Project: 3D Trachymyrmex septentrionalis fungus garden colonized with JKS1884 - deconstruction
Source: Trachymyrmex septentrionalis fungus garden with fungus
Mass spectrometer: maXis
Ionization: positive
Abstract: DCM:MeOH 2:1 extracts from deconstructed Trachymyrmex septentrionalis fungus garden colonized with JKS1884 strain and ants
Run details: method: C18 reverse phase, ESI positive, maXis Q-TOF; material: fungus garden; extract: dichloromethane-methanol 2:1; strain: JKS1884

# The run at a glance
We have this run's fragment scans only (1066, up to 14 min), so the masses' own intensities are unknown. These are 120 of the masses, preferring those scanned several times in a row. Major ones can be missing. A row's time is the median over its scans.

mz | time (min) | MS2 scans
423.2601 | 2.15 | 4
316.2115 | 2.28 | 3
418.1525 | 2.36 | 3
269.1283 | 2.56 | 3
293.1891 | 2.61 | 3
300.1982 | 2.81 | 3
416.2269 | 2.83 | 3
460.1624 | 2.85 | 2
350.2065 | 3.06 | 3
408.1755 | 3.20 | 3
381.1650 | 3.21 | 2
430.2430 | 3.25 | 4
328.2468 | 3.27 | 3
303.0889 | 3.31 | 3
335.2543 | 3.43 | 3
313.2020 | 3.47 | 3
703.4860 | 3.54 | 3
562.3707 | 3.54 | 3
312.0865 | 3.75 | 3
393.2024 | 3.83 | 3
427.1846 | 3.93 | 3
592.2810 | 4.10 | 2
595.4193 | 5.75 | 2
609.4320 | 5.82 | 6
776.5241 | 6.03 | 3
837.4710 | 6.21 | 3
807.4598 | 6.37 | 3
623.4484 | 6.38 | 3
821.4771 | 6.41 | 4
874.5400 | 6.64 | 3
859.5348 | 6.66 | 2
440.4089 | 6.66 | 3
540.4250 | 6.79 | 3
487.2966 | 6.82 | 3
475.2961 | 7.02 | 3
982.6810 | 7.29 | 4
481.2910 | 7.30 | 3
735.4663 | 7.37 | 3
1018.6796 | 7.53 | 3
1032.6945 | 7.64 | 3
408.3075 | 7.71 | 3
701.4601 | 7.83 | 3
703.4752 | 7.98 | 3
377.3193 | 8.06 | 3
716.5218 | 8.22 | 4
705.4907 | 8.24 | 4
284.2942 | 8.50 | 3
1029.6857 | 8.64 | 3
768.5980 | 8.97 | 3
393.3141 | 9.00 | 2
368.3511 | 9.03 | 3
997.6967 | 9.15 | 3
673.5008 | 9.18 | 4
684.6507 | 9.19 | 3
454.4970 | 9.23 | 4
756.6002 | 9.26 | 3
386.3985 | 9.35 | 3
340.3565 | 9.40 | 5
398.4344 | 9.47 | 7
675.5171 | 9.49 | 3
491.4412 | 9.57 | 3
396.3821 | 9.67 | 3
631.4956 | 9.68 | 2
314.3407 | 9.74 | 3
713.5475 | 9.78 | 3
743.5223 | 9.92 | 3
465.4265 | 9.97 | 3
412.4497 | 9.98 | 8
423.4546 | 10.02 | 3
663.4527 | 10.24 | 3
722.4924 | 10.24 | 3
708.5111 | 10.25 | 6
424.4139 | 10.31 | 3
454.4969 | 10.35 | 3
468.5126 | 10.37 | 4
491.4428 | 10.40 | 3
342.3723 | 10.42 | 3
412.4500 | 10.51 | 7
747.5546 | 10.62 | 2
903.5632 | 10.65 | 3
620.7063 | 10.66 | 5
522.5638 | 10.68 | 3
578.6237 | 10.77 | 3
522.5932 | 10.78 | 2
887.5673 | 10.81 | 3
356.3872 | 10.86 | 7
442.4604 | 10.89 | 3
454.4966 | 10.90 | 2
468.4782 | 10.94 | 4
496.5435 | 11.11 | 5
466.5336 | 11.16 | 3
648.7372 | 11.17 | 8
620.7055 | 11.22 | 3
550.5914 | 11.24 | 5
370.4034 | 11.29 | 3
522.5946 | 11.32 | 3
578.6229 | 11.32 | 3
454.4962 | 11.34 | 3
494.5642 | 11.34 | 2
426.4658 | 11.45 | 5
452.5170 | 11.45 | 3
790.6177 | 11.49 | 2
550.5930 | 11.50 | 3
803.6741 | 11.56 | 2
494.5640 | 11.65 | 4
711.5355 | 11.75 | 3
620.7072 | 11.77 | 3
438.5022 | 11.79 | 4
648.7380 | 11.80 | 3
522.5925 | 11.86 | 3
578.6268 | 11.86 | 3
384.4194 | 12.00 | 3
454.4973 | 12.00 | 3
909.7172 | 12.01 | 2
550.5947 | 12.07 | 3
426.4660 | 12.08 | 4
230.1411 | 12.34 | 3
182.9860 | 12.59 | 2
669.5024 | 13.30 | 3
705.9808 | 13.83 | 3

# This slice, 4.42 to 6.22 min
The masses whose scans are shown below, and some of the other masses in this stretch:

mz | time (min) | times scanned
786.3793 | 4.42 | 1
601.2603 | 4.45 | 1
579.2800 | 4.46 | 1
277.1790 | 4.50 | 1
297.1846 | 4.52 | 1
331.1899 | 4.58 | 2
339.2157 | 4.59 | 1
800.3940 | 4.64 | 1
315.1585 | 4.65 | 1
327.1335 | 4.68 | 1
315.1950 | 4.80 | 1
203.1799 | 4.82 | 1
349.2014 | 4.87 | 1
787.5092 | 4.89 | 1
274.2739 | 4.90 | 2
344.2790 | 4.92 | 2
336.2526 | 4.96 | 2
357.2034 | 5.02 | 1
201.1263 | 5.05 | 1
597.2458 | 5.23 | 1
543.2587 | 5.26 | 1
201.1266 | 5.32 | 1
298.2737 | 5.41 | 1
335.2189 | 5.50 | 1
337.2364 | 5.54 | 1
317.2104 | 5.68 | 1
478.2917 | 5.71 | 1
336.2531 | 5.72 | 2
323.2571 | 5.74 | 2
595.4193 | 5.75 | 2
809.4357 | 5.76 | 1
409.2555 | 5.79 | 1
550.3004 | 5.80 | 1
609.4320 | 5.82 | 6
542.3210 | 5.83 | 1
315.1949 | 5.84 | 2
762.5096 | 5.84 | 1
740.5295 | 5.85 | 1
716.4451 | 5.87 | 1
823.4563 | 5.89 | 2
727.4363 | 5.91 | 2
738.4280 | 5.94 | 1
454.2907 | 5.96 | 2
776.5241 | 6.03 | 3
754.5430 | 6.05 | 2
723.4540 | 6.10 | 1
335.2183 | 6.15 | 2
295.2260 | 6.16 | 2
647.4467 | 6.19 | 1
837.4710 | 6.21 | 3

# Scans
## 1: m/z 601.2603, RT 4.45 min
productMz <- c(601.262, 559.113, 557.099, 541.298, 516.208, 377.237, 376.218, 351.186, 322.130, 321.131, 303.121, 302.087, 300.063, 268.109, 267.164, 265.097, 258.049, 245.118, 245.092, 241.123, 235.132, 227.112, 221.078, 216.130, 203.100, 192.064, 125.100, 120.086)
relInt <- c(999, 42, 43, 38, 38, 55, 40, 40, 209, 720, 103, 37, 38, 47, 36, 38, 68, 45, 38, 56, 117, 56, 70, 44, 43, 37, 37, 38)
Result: Tentative composition C30H42NaO11+. Likely class: Prenol lipids.

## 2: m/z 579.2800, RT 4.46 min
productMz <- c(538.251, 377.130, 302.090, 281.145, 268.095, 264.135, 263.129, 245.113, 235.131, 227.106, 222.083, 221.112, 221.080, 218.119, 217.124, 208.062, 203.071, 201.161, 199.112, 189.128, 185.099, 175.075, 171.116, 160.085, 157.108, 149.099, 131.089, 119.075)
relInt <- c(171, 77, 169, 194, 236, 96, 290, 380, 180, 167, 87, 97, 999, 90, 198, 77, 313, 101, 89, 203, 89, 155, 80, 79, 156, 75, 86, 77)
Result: Tentative composition C30H43O11+.
Ranked candidates for C30H42O11 [M+H]+:
  Divirensol A, CC(C)C1CCC2=C(C(=O)OC2)C1C=C(CO)C(=O)OCC1(O)CCC(C(C)C)C(C=C(CO)C(=O)O)C1C(=O)O (9%)
  Divirensol C, CC(C)C1CCC(O)(COC(=O)C(=CC2C(C(C)C)CCC3(O)COC(=O)C23)CO)C2C(=O)OCC(C(=O)O)=CC12 (6%)
  other (85%)

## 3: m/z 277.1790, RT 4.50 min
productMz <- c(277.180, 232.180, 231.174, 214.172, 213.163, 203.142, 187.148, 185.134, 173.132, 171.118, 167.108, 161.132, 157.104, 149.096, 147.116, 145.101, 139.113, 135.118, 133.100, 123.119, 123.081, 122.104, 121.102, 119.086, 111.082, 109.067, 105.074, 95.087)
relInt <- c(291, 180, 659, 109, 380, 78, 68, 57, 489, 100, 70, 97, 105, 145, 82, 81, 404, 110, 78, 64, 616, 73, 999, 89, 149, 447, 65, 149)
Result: Precursor loses CH2O2 to 231.174, CH2O2 + H2O to 213.163. The ion is C17H25O3+.

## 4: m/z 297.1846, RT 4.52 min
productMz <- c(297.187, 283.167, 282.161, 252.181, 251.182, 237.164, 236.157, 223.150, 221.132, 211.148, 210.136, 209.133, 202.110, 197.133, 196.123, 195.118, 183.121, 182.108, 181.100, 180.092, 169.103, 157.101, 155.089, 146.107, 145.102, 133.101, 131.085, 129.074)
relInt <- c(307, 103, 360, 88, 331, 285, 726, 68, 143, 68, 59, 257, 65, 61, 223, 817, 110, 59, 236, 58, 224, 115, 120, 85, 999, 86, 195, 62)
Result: Precursor loses C2H4O2 to 237.164. The ion is C20H25O2+. A better scan would help confirm this.

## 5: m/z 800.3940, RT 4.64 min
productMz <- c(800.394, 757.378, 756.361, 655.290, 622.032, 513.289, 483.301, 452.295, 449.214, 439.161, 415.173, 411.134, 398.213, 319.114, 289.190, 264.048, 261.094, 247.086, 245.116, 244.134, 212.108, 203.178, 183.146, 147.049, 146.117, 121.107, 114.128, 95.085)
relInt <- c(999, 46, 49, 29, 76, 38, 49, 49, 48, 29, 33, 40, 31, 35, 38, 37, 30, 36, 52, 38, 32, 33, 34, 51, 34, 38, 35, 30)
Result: Ion C40H55N7NaO9+, likely [M+Na]+ of C40H55N7O9; structure open. Another ion of the same compound would help confirm this.

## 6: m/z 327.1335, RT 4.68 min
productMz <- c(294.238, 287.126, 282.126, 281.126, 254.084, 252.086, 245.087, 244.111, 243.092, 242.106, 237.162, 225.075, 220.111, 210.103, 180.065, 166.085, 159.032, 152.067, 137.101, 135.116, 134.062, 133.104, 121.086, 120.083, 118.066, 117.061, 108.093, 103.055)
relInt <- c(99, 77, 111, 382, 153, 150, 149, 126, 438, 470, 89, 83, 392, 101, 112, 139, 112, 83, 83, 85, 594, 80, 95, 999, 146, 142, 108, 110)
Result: Tentative composition C18H19N2O4+.

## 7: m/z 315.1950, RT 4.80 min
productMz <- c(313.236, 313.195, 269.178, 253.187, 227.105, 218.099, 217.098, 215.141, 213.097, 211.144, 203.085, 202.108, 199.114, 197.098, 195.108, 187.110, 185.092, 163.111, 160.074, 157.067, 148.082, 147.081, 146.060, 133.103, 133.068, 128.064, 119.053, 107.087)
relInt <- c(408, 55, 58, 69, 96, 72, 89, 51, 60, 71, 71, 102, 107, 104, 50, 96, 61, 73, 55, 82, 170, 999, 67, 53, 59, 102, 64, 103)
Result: The ion is C20H27O3+.

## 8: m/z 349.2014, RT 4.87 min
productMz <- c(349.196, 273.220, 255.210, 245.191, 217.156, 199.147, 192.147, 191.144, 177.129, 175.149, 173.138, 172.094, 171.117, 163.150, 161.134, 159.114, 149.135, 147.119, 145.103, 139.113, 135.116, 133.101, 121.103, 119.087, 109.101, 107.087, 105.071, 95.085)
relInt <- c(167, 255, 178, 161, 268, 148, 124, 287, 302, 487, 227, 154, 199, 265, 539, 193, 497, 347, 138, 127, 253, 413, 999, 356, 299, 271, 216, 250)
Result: Tentative composition C20H29O5+.

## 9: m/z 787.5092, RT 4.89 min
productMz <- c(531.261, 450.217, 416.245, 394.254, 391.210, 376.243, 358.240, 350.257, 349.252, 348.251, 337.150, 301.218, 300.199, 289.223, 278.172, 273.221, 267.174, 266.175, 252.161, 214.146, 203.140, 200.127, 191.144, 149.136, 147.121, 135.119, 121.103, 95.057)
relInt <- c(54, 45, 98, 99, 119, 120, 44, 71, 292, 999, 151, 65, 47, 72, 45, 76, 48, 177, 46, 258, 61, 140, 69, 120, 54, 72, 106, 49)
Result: Ion C44H71N2O10+, likely [2M+H]+ of C22H35NO5; structure open. Another ion of the same compound would help confirm this.

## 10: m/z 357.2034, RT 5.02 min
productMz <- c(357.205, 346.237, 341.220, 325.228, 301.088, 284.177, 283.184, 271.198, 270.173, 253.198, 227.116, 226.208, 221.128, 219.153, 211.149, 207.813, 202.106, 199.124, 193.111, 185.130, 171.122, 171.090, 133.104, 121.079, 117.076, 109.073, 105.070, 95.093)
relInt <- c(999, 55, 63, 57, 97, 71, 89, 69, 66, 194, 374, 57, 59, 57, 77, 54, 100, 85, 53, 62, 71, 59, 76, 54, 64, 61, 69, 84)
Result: Tentative composition C20H30NaO4+. A better scan would help confirm this.

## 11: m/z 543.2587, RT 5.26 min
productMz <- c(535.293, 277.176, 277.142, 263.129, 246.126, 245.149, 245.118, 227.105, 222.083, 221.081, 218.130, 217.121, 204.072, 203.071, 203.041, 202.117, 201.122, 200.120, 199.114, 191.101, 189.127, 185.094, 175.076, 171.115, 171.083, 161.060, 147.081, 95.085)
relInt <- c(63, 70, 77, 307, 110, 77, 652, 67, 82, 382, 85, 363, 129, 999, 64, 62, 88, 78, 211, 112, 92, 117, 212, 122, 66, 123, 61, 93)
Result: Tentative composition C30H39O9+.
Ranked candidates for C30H40O10 [M+H-H2O]+:
  aspergilloid A, CC(C)C1CCC2=C(C(=O)OC2)C1C=C(CO)C(=O)OCC1(O)CCC(C(C)C)C2C=C(C(=O)O)COC(=O)C21 (6%)
  CC(C)C1CCC(O)(COC(=O)C2=CC3C(C(C)C)CCC4(CO4)C3C(=O)OC2)C2C(=O)OCC(C(=O)O)=CC12 (4%)
  other (90%)

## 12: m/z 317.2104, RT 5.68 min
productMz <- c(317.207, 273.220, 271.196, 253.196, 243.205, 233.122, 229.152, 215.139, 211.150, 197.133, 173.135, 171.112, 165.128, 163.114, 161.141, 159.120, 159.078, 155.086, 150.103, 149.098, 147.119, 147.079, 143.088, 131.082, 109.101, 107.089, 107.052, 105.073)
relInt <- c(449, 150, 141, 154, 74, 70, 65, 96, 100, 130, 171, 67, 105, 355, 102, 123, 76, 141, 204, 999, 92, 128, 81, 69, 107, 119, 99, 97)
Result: Precursor loses CO2 to 273.220, CH2O2 + H2O to 253.196. The ion is C20H29O3+. Some main peaks are unassigned, so the spectrum may be mixed.

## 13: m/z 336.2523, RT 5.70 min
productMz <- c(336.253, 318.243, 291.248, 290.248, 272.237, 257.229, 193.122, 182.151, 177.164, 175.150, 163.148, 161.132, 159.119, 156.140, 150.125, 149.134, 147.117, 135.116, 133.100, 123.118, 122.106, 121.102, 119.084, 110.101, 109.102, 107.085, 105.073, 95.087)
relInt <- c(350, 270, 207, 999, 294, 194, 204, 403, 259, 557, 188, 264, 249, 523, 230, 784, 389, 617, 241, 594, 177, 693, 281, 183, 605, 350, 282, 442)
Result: Precursor loses H2O to 318.243, CH2O2 to 290.248, CH2O2 + H2O to 272.237. Small ions: 161.132 C12H17+, 147.117 C11H15+, 121.102 C9H13+, 109.102 C8H13+, 107.085 C8H11+. No confident formula. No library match.

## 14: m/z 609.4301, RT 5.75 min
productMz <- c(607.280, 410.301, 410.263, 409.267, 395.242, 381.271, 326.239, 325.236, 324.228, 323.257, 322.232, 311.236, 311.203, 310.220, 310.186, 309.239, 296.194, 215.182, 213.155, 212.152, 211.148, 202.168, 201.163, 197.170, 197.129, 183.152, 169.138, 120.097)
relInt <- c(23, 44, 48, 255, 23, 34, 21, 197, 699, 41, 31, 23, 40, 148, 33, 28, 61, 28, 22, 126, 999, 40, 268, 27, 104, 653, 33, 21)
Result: Ion C31H57N6O6+, likely [M+H]+ of C31H56N6O6; structure open.
Ranked candidates for C31H56N6O6 [M+H]+:
  CCC(C)C(NC(=O)C1CCCN1)C(=O)NC(CC(C)C)C(=O)NC(C)(C)C(=O)N1CCCC1C(=O)NC(CO)C(C)C (12%)
  other (88%)

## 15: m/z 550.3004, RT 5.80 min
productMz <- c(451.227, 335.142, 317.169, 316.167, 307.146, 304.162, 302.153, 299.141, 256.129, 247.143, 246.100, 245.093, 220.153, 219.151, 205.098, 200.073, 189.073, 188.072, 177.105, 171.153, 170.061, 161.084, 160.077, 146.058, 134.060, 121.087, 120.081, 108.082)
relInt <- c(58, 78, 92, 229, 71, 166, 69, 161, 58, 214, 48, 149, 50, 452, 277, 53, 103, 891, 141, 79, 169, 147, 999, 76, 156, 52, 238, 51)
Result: Ion C30H40N5O5+, likely [M+H]+ of C30H39N5O5; structure open.

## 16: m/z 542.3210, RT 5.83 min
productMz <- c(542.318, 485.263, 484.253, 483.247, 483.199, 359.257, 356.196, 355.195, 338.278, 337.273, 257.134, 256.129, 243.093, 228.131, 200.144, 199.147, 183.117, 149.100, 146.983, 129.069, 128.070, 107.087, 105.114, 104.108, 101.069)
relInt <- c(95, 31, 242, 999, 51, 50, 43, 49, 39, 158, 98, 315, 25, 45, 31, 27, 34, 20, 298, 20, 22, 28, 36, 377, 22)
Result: Precursor loses C3H9N to 483.247. Ion C26H50NNaO7P+, likely [M+Na]+ of C26H50NO7P; structure open. Likely class: Glycerophospholipids.

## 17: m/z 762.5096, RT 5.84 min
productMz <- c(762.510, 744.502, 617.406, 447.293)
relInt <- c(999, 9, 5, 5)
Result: Precursor loses H2O to 744.502. Ion C37H69N7NaO8+, likely [M+Na]+ of C37H69N7O8; structure open. Another ion of the same compound would help confirm this.

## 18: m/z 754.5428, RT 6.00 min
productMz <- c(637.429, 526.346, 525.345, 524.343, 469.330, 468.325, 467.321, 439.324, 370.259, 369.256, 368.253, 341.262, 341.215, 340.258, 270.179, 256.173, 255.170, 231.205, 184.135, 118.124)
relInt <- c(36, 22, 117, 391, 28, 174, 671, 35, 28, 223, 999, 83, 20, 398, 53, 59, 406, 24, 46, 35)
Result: [M+H]+ of C38H71N7O8; a weak lead is Hypocrin NPDG C, CCCCCCCC(=O)NC(C)(C)C(=O)NCC(=O)NC(CC(C)C)C(=O)NC(C)(C)C(=O)NCC(=O)NC(C(=O)NC(CO)CC(C)C)C(C)CC or something close to it. Likely class: Polypeptides.

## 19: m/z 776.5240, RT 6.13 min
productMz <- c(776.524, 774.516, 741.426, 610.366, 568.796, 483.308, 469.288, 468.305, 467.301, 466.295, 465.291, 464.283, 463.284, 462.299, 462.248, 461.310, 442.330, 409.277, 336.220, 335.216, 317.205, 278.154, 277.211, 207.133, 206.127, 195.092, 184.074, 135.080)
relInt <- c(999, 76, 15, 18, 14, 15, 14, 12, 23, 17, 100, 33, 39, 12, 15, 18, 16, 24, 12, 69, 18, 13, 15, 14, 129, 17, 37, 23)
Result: Comes out with scan 18, and together they fit one molecule, C38H71N7O8, as [M+H]+ there and [M+Na]+ here. [M+Na]+ of C38H71N7O8; a weak lead is Hypocrin NPDG C, CCCCCCCC(=O)NC(C)(C)C(=O)NCC(=O)NC(CC(C)C)C(=O)NC(C)(C)C(=O)NCC(=O)NC(C(=O)NC(CO)CC(C)C)C(C)CC or something close to it. Another ion of the same compound would help confirm this.

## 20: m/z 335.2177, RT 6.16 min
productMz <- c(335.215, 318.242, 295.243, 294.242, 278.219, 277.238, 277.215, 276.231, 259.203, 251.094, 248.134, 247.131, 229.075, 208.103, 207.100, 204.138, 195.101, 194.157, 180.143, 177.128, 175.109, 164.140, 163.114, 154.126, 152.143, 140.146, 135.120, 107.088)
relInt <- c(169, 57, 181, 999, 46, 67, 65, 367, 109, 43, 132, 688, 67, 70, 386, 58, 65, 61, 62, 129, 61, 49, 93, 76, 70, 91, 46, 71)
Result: The ion is C18H32NaO4+.

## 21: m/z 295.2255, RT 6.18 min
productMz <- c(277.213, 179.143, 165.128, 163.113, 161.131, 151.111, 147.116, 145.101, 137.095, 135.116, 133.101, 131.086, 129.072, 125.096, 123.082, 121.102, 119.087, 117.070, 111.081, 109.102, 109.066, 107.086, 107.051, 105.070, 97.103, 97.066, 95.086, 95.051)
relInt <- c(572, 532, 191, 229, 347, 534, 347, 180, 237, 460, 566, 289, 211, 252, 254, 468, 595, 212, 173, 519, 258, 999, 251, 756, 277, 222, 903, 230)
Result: Tentative composition C18H31O3+.

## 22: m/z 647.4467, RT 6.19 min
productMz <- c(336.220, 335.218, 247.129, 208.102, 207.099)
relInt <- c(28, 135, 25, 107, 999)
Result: Fragment formulas: 335.218 C18H32NaO4+, 207.099 C10H16NaO3+. Tentative composition C36H64NaO8+.

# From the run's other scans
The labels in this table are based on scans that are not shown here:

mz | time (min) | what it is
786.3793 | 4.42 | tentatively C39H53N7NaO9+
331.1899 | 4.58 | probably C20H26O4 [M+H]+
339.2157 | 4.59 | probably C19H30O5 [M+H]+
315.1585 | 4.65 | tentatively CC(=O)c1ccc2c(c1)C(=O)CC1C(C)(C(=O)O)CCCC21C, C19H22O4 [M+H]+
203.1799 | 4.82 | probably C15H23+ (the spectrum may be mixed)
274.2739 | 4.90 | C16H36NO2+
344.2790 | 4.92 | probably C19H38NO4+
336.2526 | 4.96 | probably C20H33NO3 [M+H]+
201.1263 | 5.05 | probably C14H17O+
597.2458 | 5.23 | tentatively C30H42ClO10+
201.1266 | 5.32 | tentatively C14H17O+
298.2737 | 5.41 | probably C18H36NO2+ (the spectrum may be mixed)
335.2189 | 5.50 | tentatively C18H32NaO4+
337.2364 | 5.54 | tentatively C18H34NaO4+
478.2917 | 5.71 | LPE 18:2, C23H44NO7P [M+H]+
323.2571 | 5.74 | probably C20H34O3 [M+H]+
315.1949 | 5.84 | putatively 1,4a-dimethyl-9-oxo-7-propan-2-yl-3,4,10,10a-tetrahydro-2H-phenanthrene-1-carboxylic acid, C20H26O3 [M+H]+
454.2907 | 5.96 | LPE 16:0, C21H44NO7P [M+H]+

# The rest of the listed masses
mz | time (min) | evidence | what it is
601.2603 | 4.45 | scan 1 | tentatively C30H42NaO11+
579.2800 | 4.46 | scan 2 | tentatively C30H43O11+
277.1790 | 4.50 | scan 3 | C17H25O3+
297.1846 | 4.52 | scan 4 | probably C20H25O2+
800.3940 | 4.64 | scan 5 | probably C40H55N7O9 [M+Na]+
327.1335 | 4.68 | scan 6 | tentatively C18H19N2O4+
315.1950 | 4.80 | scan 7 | probably C20H27O3+
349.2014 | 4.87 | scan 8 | tentatively C20H29O5+
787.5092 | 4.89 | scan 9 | probably C22H35NO5 [2M+H]+
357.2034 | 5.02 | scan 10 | tentatively C20H30NaO4+
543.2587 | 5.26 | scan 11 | tentatively C30H39O9+
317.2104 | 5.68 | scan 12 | probably C20H29O3+ (the spectrum may be mixed)
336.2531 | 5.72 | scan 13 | unassigned
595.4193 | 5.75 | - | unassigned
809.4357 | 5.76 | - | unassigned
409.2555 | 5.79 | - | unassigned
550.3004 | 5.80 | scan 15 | probably C30H39N5O5 [M+H]+
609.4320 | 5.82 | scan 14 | probably C31H56N6O6 [M+H]+
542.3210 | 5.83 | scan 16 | probably C26H50NO7P [M+Na]+
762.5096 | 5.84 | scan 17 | probably C37H69N7O8 [M+Na]+
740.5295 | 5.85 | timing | probably [M+H]+ of the molecule that gives 762.5096 (C37H69N7O8)
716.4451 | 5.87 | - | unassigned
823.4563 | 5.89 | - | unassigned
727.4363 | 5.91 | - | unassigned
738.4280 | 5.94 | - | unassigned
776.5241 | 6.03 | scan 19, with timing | probably [M+Na]+ of the molecule that gives 754.5430 (tentatively Hypocrin NPDG C or an isomer)
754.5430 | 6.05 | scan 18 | tentatively Hypocrin NPDG C or an isomer, C38H71N7O8 [M+H]+
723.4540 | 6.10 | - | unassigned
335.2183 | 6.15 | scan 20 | probably C18H32NaO4+
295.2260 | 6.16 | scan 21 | tentatively C18H31O3+
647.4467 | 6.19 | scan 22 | tentatively C36H64NaO8+
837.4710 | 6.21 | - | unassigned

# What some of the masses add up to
- At 5.84 min, 2 masses probably come from one molecule, C37H69N7O8: 762.5096 [M+Na]+ and 740.5295 [M+H]+.
- At 6.05 min, 2 masses probably come from one molecule, tentatively Hypocrin NPDG C or an isomer (C38H71N7O8): 754.5430 [M+H]+ and 776.5241 [M+Na]+.